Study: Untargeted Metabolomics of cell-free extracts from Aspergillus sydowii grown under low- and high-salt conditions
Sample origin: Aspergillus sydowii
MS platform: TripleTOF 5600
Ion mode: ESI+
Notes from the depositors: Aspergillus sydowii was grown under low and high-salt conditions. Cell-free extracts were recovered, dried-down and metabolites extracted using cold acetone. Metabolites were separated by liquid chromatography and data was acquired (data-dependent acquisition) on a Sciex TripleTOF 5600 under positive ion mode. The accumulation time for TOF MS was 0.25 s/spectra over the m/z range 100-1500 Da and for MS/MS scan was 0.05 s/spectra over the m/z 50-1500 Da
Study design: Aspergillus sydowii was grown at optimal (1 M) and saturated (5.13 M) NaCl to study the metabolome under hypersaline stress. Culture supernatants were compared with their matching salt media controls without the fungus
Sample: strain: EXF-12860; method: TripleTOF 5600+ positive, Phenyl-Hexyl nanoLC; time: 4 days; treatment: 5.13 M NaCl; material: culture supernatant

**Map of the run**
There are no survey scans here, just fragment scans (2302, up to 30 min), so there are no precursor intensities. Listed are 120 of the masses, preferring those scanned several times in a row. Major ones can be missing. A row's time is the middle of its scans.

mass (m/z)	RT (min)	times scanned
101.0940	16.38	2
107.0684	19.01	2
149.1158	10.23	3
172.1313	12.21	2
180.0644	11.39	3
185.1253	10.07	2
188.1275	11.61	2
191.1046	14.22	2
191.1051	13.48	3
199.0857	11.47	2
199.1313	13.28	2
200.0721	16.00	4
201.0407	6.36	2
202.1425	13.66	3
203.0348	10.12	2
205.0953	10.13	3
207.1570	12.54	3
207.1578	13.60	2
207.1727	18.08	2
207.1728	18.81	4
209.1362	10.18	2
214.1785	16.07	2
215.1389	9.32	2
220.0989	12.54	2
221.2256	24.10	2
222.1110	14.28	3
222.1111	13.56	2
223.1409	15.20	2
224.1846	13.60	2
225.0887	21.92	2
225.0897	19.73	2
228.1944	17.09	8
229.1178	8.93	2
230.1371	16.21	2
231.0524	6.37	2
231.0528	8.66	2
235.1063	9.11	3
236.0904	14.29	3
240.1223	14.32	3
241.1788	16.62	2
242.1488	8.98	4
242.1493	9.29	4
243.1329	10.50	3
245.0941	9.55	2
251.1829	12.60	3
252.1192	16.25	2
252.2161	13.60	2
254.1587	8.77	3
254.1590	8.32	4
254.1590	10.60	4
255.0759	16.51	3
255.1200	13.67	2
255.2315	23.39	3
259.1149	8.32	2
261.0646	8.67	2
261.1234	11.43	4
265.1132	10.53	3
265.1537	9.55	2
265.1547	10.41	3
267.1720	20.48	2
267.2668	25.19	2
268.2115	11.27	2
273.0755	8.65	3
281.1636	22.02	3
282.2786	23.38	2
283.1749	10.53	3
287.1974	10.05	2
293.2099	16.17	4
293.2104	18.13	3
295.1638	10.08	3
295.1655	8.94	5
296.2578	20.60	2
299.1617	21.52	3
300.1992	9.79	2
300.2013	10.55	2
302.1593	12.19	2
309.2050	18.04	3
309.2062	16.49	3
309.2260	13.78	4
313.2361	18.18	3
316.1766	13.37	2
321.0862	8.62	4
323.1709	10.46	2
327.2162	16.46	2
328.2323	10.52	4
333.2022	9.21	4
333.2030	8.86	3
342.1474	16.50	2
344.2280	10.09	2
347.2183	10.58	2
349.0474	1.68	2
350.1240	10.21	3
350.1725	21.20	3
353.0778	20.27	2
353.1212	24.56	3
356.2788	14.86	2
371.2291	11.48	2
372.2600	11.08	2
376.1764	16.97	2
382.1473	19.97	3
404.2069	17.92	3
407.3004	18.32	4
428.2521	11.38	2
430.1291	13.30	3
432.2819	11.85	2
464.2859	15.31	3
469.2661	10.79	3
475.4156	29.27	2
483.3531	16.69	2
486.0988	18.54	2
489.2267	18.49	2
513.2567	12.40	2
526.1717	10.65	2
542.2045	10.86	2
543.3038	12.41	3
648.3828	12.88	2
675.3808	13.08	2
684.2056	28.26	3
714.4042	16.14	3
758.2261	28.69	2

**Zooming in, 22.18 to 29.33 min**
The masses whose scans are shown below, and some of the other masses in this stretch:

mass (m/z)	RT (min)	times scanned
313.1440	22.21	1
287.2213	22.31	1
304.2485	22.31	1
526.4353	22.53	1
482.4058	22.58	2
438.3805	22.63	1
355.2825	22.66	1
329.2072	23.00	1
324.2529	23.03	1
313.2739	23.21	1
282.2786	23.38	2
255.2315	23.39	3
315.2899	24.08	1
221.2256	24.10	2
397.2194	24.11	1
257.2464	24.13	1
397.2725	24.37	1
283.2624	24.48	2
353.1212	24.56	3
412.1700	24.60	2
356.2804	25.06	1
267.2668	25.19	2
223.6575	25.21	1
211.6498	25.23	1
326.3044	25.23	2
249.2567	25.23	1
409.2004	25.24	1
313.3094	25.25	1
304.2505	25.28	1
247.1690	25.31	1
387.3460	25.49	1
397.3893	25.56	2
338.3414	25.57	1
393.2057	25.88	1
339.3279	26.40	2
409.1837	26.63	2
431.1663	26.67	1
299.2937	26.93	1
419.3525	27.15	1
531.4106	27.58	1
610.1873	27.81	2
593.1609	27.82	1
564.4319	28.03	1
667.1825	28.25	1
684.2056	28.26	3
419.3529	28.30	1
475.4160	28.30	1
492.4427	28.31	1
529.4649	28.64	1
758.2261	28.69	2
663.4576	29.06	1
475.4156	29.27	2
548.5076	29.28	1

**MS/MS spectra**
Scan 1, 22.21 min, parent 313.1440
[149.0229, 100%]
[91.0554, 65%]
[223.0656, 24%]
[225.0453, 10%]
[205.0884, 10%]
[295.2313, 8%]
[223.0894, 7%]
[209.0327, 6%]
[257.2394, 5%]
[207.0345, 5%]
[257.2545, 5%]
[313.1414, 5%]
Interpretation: Likely Benzyl butyl phthalate, CCCCOC(=O)c1ccccc1C(=O)OCc1ccccc1 or a close isomer (C19H20O4, [M+H]+). A better scan would help confirm this.
Peak assignments:
91.0554 C7H7+
149.0229 C8H5O3+ (loss of C11H16O)
205.0884 C12H13O3+ (loss of C7H8O)
313.1414 precursor

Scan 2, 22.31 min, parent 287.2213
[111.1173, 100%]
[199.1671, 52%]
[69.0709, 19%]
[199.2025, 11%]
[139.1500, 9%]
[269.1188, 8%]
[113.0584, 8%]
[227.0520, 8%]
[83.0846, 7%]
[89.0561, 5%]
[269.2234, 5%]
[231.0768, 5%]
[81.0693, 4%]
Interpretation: [M+H]+ of C16H30O4; best candidate, uncertain: 2,2,4-Trimethyl-1,3-pentadienol diisobutyrate, CC(C)C(=O)OCC(C)(C)C(OC(=O)C(C)C)C(C)C. Class: Carboxylic acids and derivatives.
Peak assignments:
69.0709 C5H9+
81.0693 C6H9+
83.0846 C6H11+
111.1173 C8H15+ (loss of C8H16O4)
113.0584 C6H9O2+ (loss of C10H22O2)
139.1500 C10H19+ (loss of C6H12O4)
Structure candidates for C16H30O4 [M+H]+, most likely first:
2,2,4-Trimethyl-1,3-pentadienol diisobutyrate, CC(C)C(=O)OCC(C)(C)C(OC(=O)C(C)C)C(C)C (0.66)
2,4,4-trimethylpentane-1,3-diyl bis(2-methylpropanoate), CC(C)C(=O)OCC(C)C(OC(=O)C(C)C)C(C)(C)C (0.06)
(3-butanoyloxy-2,2,4-trimethylpentyl) butanoate, CCCC(=O)OCC(C)(C)C(OC(=O)CCC)C(C)C (0.04)
none of these (0.24)

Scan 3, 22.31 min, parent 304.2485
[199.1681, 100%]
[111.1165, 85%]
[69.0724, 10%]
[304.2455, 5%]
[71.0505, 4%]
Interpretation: Likely 2,2,4-Trimethyl-1,3-pentadienol diisobutyrate, CC(C)C(=O)OCC(C)(C)C(OC(=O)C(C)C)C(C)C (C16H30O4, [M+NH4]+). Class: Carboxylic acids and derivatives.
Peak assignments:
71.0505 C4H7O+
111.1165 C8H15+ (loss of C8H19NO4)
199.1681 C12H23O2+ (loss of C4H11NO2)
304.2455 precursor
Structure candidates for C16H30O4 [M+NH4]+, most likely first:
2,2,4-Trimethyl-1,3-pentadienol diisobutyrate, CC(C)C(=O)OCC(C)(C)C(OC(=O)C(C)C)C(C)C (0.87)
none of these (0.13)

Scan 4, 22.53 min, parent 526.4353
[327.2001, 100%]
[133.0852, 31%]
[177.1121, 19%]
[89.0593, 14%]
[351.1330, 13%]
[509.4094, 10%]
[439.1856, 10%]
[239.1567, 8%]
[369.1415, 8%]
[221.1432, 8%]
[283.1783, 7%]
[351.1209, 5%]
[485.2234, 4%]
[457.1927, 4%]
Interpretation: Likely formula C27H56O8 ([M+NH4]+, ion C27H60NO8+). Class: Organooxygen compounds.
Peak assignments:
327.2001 C14H31O8+ (loss of C13H29N)
509.4094 C27H57O8+ (loss of NH3)

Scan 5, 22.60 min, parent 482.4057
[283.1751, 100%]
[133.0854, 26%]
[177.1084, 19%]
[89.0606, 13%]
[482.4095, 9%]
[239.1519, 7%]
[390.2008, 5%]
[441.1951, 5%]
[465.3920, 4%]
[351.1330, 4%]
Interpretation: Likely formula C25H52O7 ([M+NH4]+, ion C25H56NO7+). Class: Organooxygen compounds.
Peak assignments:
283.1751 C12H27O7+ (loss of C13H29N)
482.4095 precursor
Structure candidates for C25H52O7 [M+NH4]+, most likely first:
CCCCCCCCCCCCCOCCOCCOCCOCCOCCOCCO (0.22)
CCCCCCCCCCCC(C)OCCOCCOCCOCCOCCOCCO (in silico) (0.10)
none of these (0.68)

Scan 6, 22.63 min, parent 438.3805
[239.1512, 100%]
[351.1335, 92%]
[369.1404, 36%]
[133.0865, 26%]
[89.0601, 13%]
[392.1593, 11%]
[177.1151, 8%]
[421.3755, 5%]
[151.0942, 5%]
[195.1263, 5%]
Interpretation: Likely formula C23H48O6 ([M+NH4]+, ion C23H52NO6+).

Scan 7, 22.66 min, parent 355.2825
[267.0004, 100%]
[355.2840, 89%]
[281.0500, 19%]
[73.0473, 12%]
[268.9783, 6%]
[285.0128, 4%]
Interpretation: Likely siloxane background ion.

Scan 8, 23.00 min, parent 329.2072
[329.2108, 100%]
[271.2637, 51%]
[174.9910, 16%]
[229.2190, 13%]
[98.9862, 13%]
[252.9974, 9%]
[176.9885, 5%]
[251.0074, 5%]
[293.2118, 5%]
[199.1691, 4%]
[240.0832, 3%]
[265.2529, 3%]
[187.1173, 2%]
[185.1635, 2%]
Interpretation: Ion formula C19H30NaO3+; adduct and structure open. This ion alone may not settle the call.

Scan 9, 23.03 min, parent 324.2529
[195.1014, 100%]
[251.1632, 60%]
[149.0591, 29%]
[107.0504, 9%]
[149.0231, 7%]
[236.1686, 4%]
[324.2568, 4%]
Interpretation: Likely formula C19H30O3 ([M+NH4]+, ion C19H34NO3+).
Peak assignments:
107.0504 C7H7O+
149.0591 C9H9O2+
195.1014 C11H15O3+ (loss of C8H19N)
251.1632 C15H23O3+ (loss of C4H11N)
324.2568 precursor
Structure candidates for C19H30O3 [M+NH4]+, most likely first:
ethyl 3-(3,5-ditert-butyl-4-hydroxyphenyl)propanoate, CCOC(=O)CCc1cc(C(C)(C)C)c(O)c(C(C)(C)C)c1 (0.48)
ethyl 3-[3,5-di(butan-2-yl)-4-hydroxyphenyl]propanoate, CCOC(=O)CCc1cc(C(C)CC)c(O)c(C(C)CC)c1 (0.04)
none of these (0.48)

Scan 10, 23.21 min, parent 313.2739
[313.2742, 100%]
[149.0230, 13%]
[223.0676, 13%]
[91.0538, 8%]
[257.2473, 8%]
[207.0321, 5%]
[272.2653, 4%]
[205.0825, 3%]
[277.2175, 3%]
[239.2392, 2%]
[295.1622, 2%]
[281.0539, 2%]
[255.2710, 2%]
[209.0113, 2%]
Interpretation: Ion formula probably C19H37O3+. This ion alone may not settle the call.

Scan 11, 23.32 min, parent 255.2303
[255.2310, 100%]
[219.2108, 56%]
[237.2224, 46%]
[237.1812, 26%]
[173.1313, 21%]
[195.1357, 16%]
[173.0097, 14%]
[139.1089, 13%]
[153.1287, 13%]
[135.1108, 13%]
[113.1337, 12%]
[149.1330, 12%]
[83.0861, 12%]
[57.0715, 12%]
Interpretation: Ion formula probably C16H31O2+.
Peak assignments:
57.0715 C4H9+ (loss of C12H22O2)
83.0861 C6H11+ (loss of C10H20O2)
113.1337 C8H17+ (loss of C8H14O2)
153.1287 C10H17O+ (loss of C6H14O)
219.2108 C16H27+ (loss of 2 H2O)
237.2224 C16H29O+ (loss of H2O)
255.2310 precursor

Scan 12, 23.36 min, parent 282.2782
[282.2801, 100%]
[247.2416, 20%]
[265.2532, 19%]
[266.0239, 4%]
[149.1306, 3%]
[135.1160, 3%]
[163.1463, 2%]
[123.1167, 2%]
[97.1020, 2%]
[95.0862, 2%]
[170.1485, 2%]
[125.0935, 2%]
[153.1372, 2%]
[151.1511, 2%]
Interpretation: Ion formula C18H36NO+; adduct and structure open.
Peak assignments:
95.0862 C7H11+ (loss of C11H25NO)
97.1020 C7H13+ (loss of C11H23NO)
123.1167 C9H15+ (loss of C9H21NO)
135.1160 C10H15+
247.2416 C18H31+ (loss of H2O + NH3)
265.2532 C18H33O+ (loss of NH3)
282.2801 precursor

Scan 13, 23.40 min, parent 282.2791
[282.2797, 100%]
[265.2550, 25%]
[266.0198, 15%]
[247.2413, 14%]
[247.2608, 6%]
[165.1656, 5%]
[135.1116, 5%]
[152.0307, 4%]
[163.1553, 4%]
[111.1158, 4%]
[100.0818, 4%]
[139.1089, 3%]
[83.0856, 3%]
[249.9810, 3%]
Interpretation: Likely formula C18H35NO ([M+H]+, ion C18H36NO+).
Peak assignments:
83.0856 C6H11+ (loss of C12H25NO)
111.1158 C8H15+ (loss of C10H21NO)
165.1656 C12H21+ (loss of C6H15NO)
247.2413 C18H31+ (loss of H2O + NH3)
265.2550 C18H33O+ (loss of NH3)
282.2797 precursor

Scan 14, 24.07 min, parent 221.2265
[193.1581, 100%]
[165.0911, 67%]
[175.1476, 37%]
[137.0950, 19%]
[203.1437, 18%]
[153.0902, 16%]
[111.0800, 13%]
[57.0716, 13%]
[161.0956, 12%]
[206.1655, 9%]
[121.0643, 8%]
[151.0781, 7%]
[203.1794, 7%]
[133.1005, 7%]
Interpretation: Ion formula probably C16H29+. This spectrum alone may not be enough to confirm it.

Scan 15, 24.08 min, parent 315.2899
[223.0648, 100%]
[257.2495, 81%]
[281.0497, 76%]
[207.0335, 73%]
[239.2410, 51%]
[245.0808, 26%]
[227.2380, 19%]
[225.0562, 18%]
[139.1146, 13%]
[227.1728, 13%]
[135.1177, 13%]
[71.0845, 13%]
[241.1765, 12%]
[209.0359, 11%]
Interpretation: Likely formula C19H38O3 ([M+H]+, ion C19H39O3+). Some main peaks are unassigned, so the spectrum may be mixed.

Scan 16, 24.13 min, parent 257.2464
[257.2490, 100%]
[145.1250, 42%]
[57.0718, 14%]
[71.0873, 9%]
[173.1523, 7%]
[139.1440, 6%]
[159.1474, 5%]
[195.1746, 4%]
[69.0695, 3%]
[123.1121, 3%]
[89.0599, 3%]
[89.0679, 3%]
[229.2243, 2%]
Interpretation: Ion formula probably C16H33O2+. A better scan would help confirm this.

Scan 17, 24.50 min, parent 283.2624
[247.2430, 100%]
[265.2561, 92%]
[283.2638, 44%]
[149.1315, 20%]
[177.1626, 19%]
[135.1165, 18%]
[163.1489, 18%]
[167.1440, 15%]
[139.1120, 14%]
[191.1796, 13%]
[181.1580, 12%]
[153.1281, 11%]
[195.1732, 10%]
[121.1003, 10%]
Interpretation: Ion formula C18H35O2+; adduct and structure open.
Peak assignments:
121.1003 C9H13+
135.1165 C10H15+
139.1120 C9H15O+ (loss of C9H20O)
149.1315 C11H17+
153.1281 C10H17O+ (loss of C8H18O)
167.1440 C11H19O+ (loss of C7H16O)
181.1580 C12H21O+ (loss of C6H14O)
195.1732 C13H23O+ (loss of C5H12O)
247.2430 C18H31+ (loss of 2 H2O)
265.2561 C18H33O+ (loss of H2O)
283.2638 precursor

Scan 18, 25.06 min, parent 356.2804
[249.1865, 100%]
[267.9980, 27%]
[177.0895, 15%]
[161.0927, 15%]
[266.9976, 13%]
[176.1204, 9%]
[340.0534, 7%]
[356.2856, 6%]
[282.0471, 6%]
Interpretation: Ion formula probably C20H38NO4+. A better scan would help confirm this. Some main peaks are unassigned, so the spectrum may be mixed.

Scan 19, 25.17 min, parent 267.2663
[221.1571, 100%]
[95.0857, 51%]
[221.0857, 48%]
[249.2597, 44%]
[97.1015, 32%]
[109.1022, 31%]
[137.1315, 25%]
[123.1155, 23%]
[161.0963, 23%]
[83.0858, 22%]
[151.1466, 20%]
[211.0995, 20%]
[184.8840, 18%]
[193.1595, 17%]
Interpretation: Ion formula C18H35O+; adduct and structure open. A better scan would help confirm this.

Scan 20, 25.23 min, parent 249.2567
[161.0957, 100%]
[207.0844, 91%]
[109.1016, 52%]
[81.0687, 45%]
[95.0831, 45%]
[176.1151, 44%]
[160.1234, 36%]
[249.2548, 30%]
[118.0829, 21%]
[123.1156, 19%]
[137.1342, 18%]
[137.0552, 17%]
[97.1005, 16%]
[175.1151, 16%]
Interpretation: Ion formula probably C18H33+. This ion alone may not settle the call.

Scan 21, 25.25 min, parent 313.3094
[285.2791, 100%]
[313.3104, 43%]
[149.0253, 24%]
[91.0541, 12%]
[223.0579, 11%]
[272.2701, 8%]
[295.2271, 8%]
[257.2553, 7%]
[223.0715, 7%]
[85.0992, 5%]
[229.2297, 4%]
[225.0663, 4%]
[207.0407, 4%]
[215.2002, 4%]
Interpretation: Tentatively the lipid FA 18:0 ethyl ester (C20H40O2, [M+H]+).
Peak assignments:
215.2002 C13H27O2+ (loss of C7H14)
285.2791 C18H37O2+ (loss of C2H4)
313.3104 precursor

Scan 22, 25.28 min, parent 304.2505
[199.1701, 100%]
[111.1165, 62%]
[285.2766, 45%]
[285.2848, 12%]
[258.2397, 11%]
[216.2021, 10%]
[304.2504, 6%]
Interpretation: [M+NH4]+ of C16H30O4; best candidate, uncertain: 2,2,4-Trimethyl-1,3-pentadienol diisobutyrate, CC(C)C(=O)OCC(C)(C)C(OC(=O)C(C)C)C(C)C.
Peak assignments:
111.1165 C8H15+ (loss of C8H19NO4)
199.1701 C12H23O2+ (loss of C4H11NO2)
304.2504 precursor

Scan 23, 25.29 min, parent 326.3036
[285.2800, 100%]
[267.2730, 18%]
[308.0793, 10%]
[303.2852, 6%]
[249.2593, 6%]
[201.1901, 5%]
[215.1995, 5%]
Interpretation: Ion formula probably C20H40NO2+.
Peak assignments:
215.1995 C13H27O2+ (loss of C7H13N)
249.2593 C18H33+ (loss of C2H7NO2)
285.2800 C18H37O2+ (loss of C2H3N)
Structure candidates for C20H36O2 [M+NH4]+, most likely first:
Sclareol, C=CC(C)(O)CCC1C(C)(O)CCC2C(C)(C)CCCC21C (0.22)
none of these (0.78)

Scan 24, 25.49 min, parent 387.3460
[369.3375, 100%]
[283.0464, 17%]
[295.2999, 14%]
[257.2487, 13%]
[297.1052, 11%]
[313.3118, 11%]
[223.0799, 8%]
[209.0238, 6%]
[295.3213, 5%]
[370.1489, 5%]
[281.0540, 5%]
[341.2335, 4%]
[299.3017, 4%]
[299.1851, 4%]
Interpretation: Tentatively the lipid MG 20:0 (C23H46O4, [M+H]+).
Peak assignments:
257.2487 C16H33O2+ (loss of C7H14O2)
295.2999 C20H39O+ (loss of C3H8O3)
313.3118 C20H41O2+ (loss of C3H6O2)
369.3375 C23H45O3+ (loss of H2O)

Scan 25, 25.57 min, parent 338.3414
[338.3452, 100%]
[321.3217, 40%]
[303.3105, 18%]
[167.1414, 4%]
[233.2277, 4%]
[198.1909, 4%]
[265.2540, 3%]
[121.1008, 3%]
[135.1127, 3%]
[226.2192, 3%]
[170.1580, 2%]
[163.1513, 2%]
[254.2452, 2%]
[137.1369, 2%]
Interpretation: Ion formula probably C22H44NO+.

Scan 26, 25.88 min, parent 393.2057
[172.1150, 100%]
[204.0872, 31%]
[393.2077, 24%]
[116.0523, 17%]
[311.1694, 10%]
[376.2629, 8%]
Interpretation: Ion formula probably C18H37N2OS3+. A better scan would help confirm this.
Peak assignments:
116.0523 C5H10NS+
172.1150 C9H18NS+
204.0872 C9H18NS2+ (loss of C9H19NOS)
393.2077 precursor

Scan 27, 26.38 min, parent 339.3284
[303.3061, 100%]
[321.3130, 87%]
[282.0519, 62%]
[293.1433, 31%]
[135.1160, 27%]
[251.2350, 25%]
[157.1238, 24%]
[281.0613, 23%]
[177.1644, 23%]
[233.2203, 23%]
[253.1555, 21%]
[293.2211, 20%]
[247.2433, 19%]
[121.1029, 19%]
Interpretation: Ion formula probably C22H43O2+.

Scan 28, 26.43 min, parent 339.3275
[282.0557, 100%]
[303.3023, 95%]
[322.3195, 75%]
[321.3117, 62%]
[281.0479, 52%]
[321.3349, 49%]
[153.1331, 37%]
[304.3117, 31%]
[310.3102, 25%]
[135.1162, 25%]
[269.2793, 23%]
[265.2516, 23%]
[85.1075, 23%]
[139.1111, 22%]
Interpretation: Ion formula probably C22H43O2+.

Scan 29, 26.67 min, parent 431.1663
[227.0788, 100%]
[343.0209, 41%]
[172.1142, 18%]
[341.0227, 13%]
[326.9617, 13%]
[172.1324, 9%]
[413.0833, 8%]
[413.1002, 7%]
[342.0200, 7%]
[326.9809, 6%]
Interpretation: Ion formula probably C22H24N4NaO4+.
Peak assignments:
172.1142 C12H14N+
172.1324 C9H18NO2+

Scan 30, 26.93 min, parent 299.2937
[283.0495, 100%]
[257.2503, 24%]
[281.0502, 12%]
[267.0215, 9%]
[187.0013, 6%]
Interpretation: Ion formula probably C19H39O2+. A better scan would help confirm this. Some main peaks are unassigned, so the spectrum may be mixed.

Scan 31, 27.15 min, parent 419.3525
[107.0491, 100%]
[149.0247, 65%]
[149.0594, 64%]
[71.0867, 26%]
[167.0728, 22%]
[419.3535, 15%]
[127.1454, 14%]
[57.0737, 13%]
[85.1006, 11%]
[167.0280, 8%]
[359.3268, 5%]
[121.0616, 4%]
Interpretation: Likely formula C27H46O3 ([M+H]+, ion C27H47O3+). Class: Fatty Acyls.
Peak assignments:
71.0867 C5H11+
85.1006 C6H13+
107.0491 C7H7O+
149.0594 C9H9O2+
419.3535 precursor
Structure candidates for C27H46O3 [M+H]+, most likely first:
octadecyl 3-(4-hydroxyphenyl)propanoate, CCCCCCCCCCCCCCCCCCOC(=O)CCc1ccc(O)cc1 (0.29)
none of these (0.71)

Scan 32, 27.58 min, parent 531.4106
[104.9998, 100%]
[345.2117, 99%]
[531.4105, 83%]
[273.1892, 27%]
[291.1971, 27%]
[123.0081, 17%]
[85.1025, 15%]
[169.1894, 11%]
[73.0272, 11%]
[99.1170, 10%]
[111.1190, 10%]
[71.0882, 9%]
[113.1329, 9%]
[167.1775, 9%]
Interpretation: Likely formula C30H58O5S ([M+H]+, ion C30H59O5S+). Class: Carboxylic acids and derivatives.
Peak assignments:
73.0272 C3H5O2+
85.1025 C6H13+
99.1170 C7H15+
104.9998 C3H5O2S+
113.1329 C8H17+
273.1892 C15H29O2S+
345.2117 C18H33O4S+ (loss of C12H26O)
531.4105 precursor
Structure candidates for C30H58O5S [M+H]+, most likely first:
Didodecyl 3,3'-sulphinylbispropionate, CCCCCCCCCCCCOC(=O)CC[S+]([O-])CCC(=O)OCCCCCCCCCCCC (0.21)
CCCCCCCCCCCCOC(=O)CCSCCC(=O)OCCCCCCC(O)CCCCC (0.12)
none of these (0.67)

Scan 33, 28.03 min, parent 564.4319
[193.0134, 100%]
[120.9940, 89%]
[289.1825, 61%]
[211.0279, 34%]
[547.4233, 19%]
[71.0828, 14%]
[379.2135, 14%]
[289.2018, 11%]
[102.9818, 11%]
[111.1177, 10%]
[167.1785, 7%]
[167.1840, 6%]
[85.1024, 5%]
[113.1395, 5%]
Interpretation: Likely formula C30H58O6S ([M+NH4]+, ion C30H62NO6S+).
Peak assignments:
85.1024 C6H13+
111.1177 C8H15+
167.1785 C12H23+
211.0279 C6H11O6S+
379.2135 C18H35O6S+ (loss of C12H27N)
Structure candidates for C30H58O6S [M+NH4]+, most likely first:
Propanoic acid, 3,3'-sulfonylbis-, didodecyl ester, CCCCCCCCCCCCOC(=O)CCS(=O)(=O)CCC(=O)OCCCCCCCCCCCC (0.50)
CC(C)CCCCCCCCCOC(=O)CCS(=O)(=O)CCC(=O)OCCCCCCCCCC(C)C (in silico) (0.04)
none of these (0.46)

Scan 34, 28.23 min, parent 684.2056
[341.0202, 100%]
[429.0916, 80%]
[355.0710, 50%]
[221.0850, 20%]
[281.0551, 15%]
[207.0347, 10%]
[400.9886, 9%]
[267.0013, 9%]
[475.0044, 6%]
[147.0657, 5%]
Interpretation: Likely siloxane background ion.

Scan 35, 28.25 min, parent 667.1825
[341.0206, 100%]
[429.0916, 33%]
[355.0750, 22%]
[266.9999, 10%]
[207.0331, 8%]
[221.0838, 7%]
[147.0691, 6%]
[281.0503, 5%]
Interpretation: Likely siloxane background ion.

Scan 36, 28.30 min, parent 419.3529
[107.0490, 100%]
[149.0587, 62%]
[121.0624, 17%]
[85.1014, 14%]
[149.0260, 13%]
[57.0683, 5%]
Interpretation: Likely formula C27H46O3 ([M+H]+, ion C27H47O3+).
Peak assignments:
57.0683 C4H9+
85.1014 C6H13+
107.0490 C7H7O+
149.0587 C9H9O2+
Structure candidates for C27H46O3 [M+H]+, most likely first:
octadecyl 3-(4-hydroxyphenyl)propanoate, CCCCCCCCCCCCCCCCCCOC(=O)CCc1ccc(O)cc1 (0.60)
none of these (0.40)

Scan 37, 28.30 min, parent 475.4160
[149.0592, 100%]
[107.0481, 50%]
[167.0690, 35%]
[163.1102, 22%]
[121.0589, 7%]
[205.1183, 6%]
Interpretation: [M+H]+ of C31H54O3; a weak lead is octadecyl 3-(3-tert-butyl-4-hydroxyphenyl)propanoate, CCCCCCCCCCCCCCCCCCOC(=O)CCc1ccc(O)c(C(C)(C)C)c1 or something close to it. Class: Fatty Acyls.
Peak assignments:
107.0481 C7H7O+
149.0592 C9H9O2+
163.1102 C11H15O+
167.0690 C9H11O3+
Structure candidates for C31H54O3 [M+H]+, most likely first:
octadecyl 3-(3-tert-butyl-4-hydroxyphenyl)propanoate, CCCCCCCCCCCCCCCCCCOC(=O)CCc1ccc(O)c(C(C)(C)C)c1 (0.43)
tetradecyl 3-(3,5-ditert-butyl-4-hydroxyphenyl)propanoate, CCCCCCCCCCCCCCOC(=O)CCc1cc(C(C)(C)C)c(O)c(C(C)(C)C)c1 (0.04)
none of these (0.53)

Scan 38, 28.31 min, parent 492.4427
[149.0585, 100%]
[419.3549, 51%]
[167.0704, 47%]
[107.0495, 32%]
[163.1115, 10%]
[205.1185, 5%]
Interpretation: Elutes with scan 37, and the two masses fit one molecule, C31H54O3, as [M+H]+ there and [M+NH4]+ here. [M+NH4]+ of C31H54O3; a weak lead is octadecyl 3-(3-tert-butyl-4-hydroxyphenyl)propanoate, CCCCCCCCCCCCCCCCCCOC(=O)CCc1ccc(O)c(C(C)(C)C)c1 or something close to it. Class: Fatty Acyls.
Peak assignments:
107.0495 C7H7O+
149.0585 C9H9O2+
163.1115 C11H15O+
167.0704 C9H11O3+
419.3549 C27H47O3+ (loss of C4H11N)

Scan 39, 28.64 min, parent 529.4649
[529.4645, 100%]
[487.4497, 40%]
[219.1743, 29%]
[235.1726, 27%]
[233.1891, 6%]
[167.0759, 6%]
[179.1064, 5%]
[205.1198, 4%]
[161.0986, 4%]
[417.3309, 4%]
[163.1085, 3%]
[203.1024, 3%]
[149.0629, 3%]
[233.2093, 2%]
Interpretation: Ion formula probably C35H61O3+.
Peak assignments:
179.1064 C11H15O2+
219.1743 C15H23O+
233.1891 C16H25O+
233.2093 C13H29O3+
487.4497 C33H59O2+ (loss of C2H2O)
529.4645 precursor
Structure candidates for C35H60O3 [M+H]+, most likely first:
CCCCCCCCCCCCCCCCCCOC(=O)C=Cc1cc(C(C)(C)C)c(O)c(C(C)(C)C)c1 (0.12)
none of these (0.88)

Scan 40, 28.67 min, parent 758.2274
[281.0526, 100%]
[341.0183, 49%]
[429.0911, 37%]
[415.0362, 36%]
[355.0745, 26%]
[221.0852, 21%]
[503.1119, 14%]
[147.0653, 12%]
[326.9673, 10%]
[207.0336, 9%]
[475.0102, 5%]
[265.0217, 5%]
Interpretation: Likely siloxane background ion.

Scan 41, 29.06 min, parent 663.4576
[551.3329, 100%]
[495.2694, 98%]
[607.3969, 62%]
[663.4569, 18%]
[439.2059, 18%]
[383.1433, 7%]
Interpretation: Likely Tris(2,4-di-tert-butylphenyl)phosphate, CC(C)(C)c1ccc(OP(=O)(Oc2ccc(C(C)(C)C)cc2C(C)(C)C)Oc2ccc(C(C)(C)C)cc2C(C)(C)C)c(C(C)(C)C)c1 (C42H63O4P, [M+H]+).
Peak assignments:
383.1433 C22H24O4P+
439.2059 C26H32O4P+
495.2694 C30H40O4P+ (loss of C12H24)
551.3329 C34H48O4P+ (loss of C8H16)
607.3969 C38H56O4P+ (loss of C4H8)
663.4569 precursor
Structure candidates for C42H63O4P [M+H]+, most likely first:
Tris(2,4-di-tert-butylphenyl)phosphate, CC(C)(C)c1ccc(OP(=O)(Oc2ccc(C(C)(C)C)cc2C(C)(C)C)Oc2ccc(C(C)(C)C)cc2C(C)(C)C)c(C(C)(C)C)c1 (0.80)
tris(3,5-ditert-butylphenyl) phosphate, CC(C)(C)c1cc(OP(=O)(Oc2cc(C(C)(C)C)cc(C(C)(C)C)c2)Oc2cc(C(C)(C)C)cc(C(C)(C)C)c2)cc(C(C)(C)C)c1 (0.04)
none of these (0.16)

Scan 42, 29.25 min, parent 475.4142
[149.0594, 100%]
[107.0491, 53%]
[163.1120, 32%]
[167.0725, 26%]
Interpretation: [M+H]+ of C31H54O3; a weak lead is octadecyl 3-(3-tert-butyl-4-hydroxyphenyl)propanoate, CCCCCCCCCCCCCCCCCCOC(=O)CCc1ccc(O)c(C(C)(C)C)c1 or something close to it.
Peak assignments:
107.0491 C7H7O+
149.0594 C9H9O2+
163.1120 C11H15O+
167.0725 C9H11O3+
Structure candidates for C31H54O3 [M+H]+, most likely first:
octadecyl 3-(3-tert-butyl-4-hydroxyphenyl)propanoate, CCCCCCCCCCCCCCCCCCOC(=O)CCc1ccc(O)c(C(C)(C)C)c1 (0.41)
tetradecyl 3-(3,5-ditert-butyl-4-hydroxyphenyl)propanoate, CCCCCCCCCCCCCCOC(=O)CCc1cc(C(C)(C)C)c(O)c(C(C)(C)C)c1 (0.04)
none of these (0.55)

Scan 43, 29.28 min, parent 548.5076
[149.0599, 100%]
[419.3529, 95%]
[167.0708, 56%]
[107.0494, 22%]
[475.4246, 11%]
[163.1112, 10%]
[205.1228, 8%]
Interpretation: Likely Irganox 1076, CCCCCCCCCCCCCCCCCCOC(=O)CCc1cc(C(C)(C)C)c(O)c(C(C)(C)C)c1 or a close isomer (C35H62O3, [M+NH4]+). Class: Fatty Acyls.
Peak assignments:
107.0494 C7H7O+
149.0599 C9H9O2+
163.1112 C11H15O+
167.0708 C9H11O3+
205.1228 C13H17O2+
419.3529 C27H47O3+ (loss of C8H19N)

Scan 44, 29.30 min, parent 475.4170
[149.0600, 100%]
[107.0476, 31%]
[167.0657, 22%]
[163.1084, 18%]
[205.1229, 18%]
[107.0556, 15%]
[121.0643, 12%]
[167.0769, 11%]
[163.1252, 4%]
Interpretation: [M+H]+ of C31H54O3; a weak lead is octadecyl 3-(3-tert-butyl-4-hydroxyphenyl)propanoate, CCCCCCCCCCCCCCCCCCOC(=O)CCc1ccc(O)c(C(C)(C)C)c1 or something close to it. Class: Fatty Acyls.
Peak assignments:
107.0476 C7H7O+
121.0643 C8H9O+
149.0600 C9H9O2+
205.1229 C13H17O2+
Structure candidates for C31H54O3 [M+H]+, most likely first:
octadecyl 3-(3-tert-butyl-4-hydroxyphenyl)propanoate, CCCCCCCCCCCCCCCCCCOC(=O)CCc1ccc(O)c(C(C)(C)C)c1 (0.40)
tetradecyl 3-(3,5-ditert-butyl-4-hydroxyphenyl)propanoate, CCCCCCCCCCCCCCOC(=O)CCc1cc(C(C)(C)C)c(O)c(C(C)(C)C)c1 (0.04)
none of these (0.56)

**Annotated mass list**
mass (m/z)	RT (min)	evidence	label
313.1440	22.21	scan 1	likely Benzyl butyl phthalate or an isomer, C19H20O4 [M+H]+, usually a lab contaminant
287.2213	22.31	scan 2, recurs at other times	tentatively 2,2,4-Trimethyl-1,3-pentadienol diisobutyrate, C16H30O4 [M+H]+, usually a lab contaminant (perhaps background, or a peak's tail)
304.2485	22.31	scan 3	likely 2,2,4-Trimethyl-1,3-pentadienol diisobutyrate, C16H30O4 [M+NH4]+, usually a lab contaminant
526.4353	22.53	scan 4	probably C27H56O8 [M+NH4]+
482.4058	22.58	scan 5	probably C25H52O7 [M+NH4]+
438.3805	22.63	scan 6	probably C23H48O6 [M+NH4]+
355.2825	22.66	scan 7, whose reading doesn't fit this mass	no label
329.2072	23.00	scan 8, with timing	probably [M+Na]+ of the molecule that gives 324.2529 (C19H30O3)
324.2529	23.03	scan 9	probably C19H30O3 [M+NH4]+
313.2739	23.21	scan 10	tentatively C19H37O3+
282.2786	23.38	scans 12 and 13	probably C18H35NO [M+H]+
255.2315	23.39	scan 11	tentatively C16H31O2+
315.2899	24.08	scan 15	probably C19H38O3 [M+H]+ (the spectrum may be mixed)
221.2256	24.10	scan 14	tentatively C16H29+
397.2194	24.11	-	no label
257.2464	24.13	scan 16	tentatively C16H33O2+
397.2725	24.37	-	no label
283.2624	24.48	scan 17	C18H35O2+
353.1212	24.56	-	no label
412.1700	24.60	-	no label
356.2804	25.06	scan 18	tentatively C20H38NO4+ (the spectrum may be mixed)
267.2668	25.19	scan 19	probably C18H35O+
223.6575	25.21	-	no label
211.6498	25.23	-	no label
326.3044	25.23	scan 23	tentatively C20H40NO2+
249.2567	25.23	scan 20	tentatively C18H33+
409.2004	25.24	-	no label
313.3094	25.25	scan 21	tentatively FA 18:0 ethyl ester, C20H40O2 [M+H]+
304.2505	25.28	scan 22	tentatively 2,2,4-Trimethyl-1,3-pentadienol diisobutyrate, C16H30O4 [M+NH4]+, usually a lab contaminant
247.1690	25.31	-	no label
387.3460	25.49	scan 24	tentatively MG 20:0, C23H46O4 [M+H]+
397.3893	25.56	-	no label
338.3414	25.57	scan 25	tentatively C22H44NO+
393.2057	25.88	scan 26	tentatively C18H37N2OS3+
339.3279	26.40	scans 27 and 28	tentatively C22H43O2+
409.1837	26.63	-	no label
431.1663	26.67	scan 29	tentatively C22H24N4NaO4+
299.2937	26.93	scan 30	tentatively C19H39O2+ (the spectrum may be mixed)
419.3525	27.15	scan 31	probably C27H46O3 [M+H]+
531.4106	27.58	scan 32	probably C30H58O5S [M+H]+
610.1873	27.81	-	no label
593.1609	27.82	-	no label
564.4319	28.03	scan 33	probably C30H58O6S [M+NH4]+
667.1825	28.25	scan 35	probably a siloxane background ion
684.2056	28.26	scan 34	probably a siloxane background ion
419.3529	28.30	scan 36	probably C27H46O3 [M+H]+
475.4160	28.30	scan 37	tentatively octadecyl 3-(3-tert-butyl-4-hydroxyphenyl)propanoate or an isomer, C31H54O3 [M+H]+, usually a lab contaminant
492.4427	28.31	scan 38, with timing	probably [M+NH4]+ of the molecule that gives 475.4160 (C31H54O3), usually a lab contaminant
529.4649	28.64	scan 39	tentatively C35H61O3+
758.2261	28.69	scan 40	probably a siloxane background ion
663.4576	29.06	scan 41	likely Tris(2,4-di-tert-butylphenyl)phosphate, C42H63O4P [M+H]+, usually a lab contaminant
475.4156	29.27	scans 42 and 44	tentatively octadecyl 3-(3-tert-butyl-4-hydroxyphenyl)propanoate or an isomer, C31H54O3 [M+H]+, usually a lab contaminant
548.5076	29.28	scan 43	likely Irganox 1076 or an isomer, C35H62O3 [M+NH4]+, usually a lab contaminant

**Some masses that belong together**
- At 23.03 min, 2 masses probably come from one molecule, C19H30O3: 324.2529 [M+NH4]+ and 329.2072 [M+Na]+.
- At 28.30 min, 2 masses probably come from one molecule, tentatively octadecyl 3-(3-tert-butyl-4-hydroxyphenyl)propanoate or an isomer (C31H54O3), usually a lab contaminant: 475.4160 [M+H]+ and 492.4427 [M+NH4]+.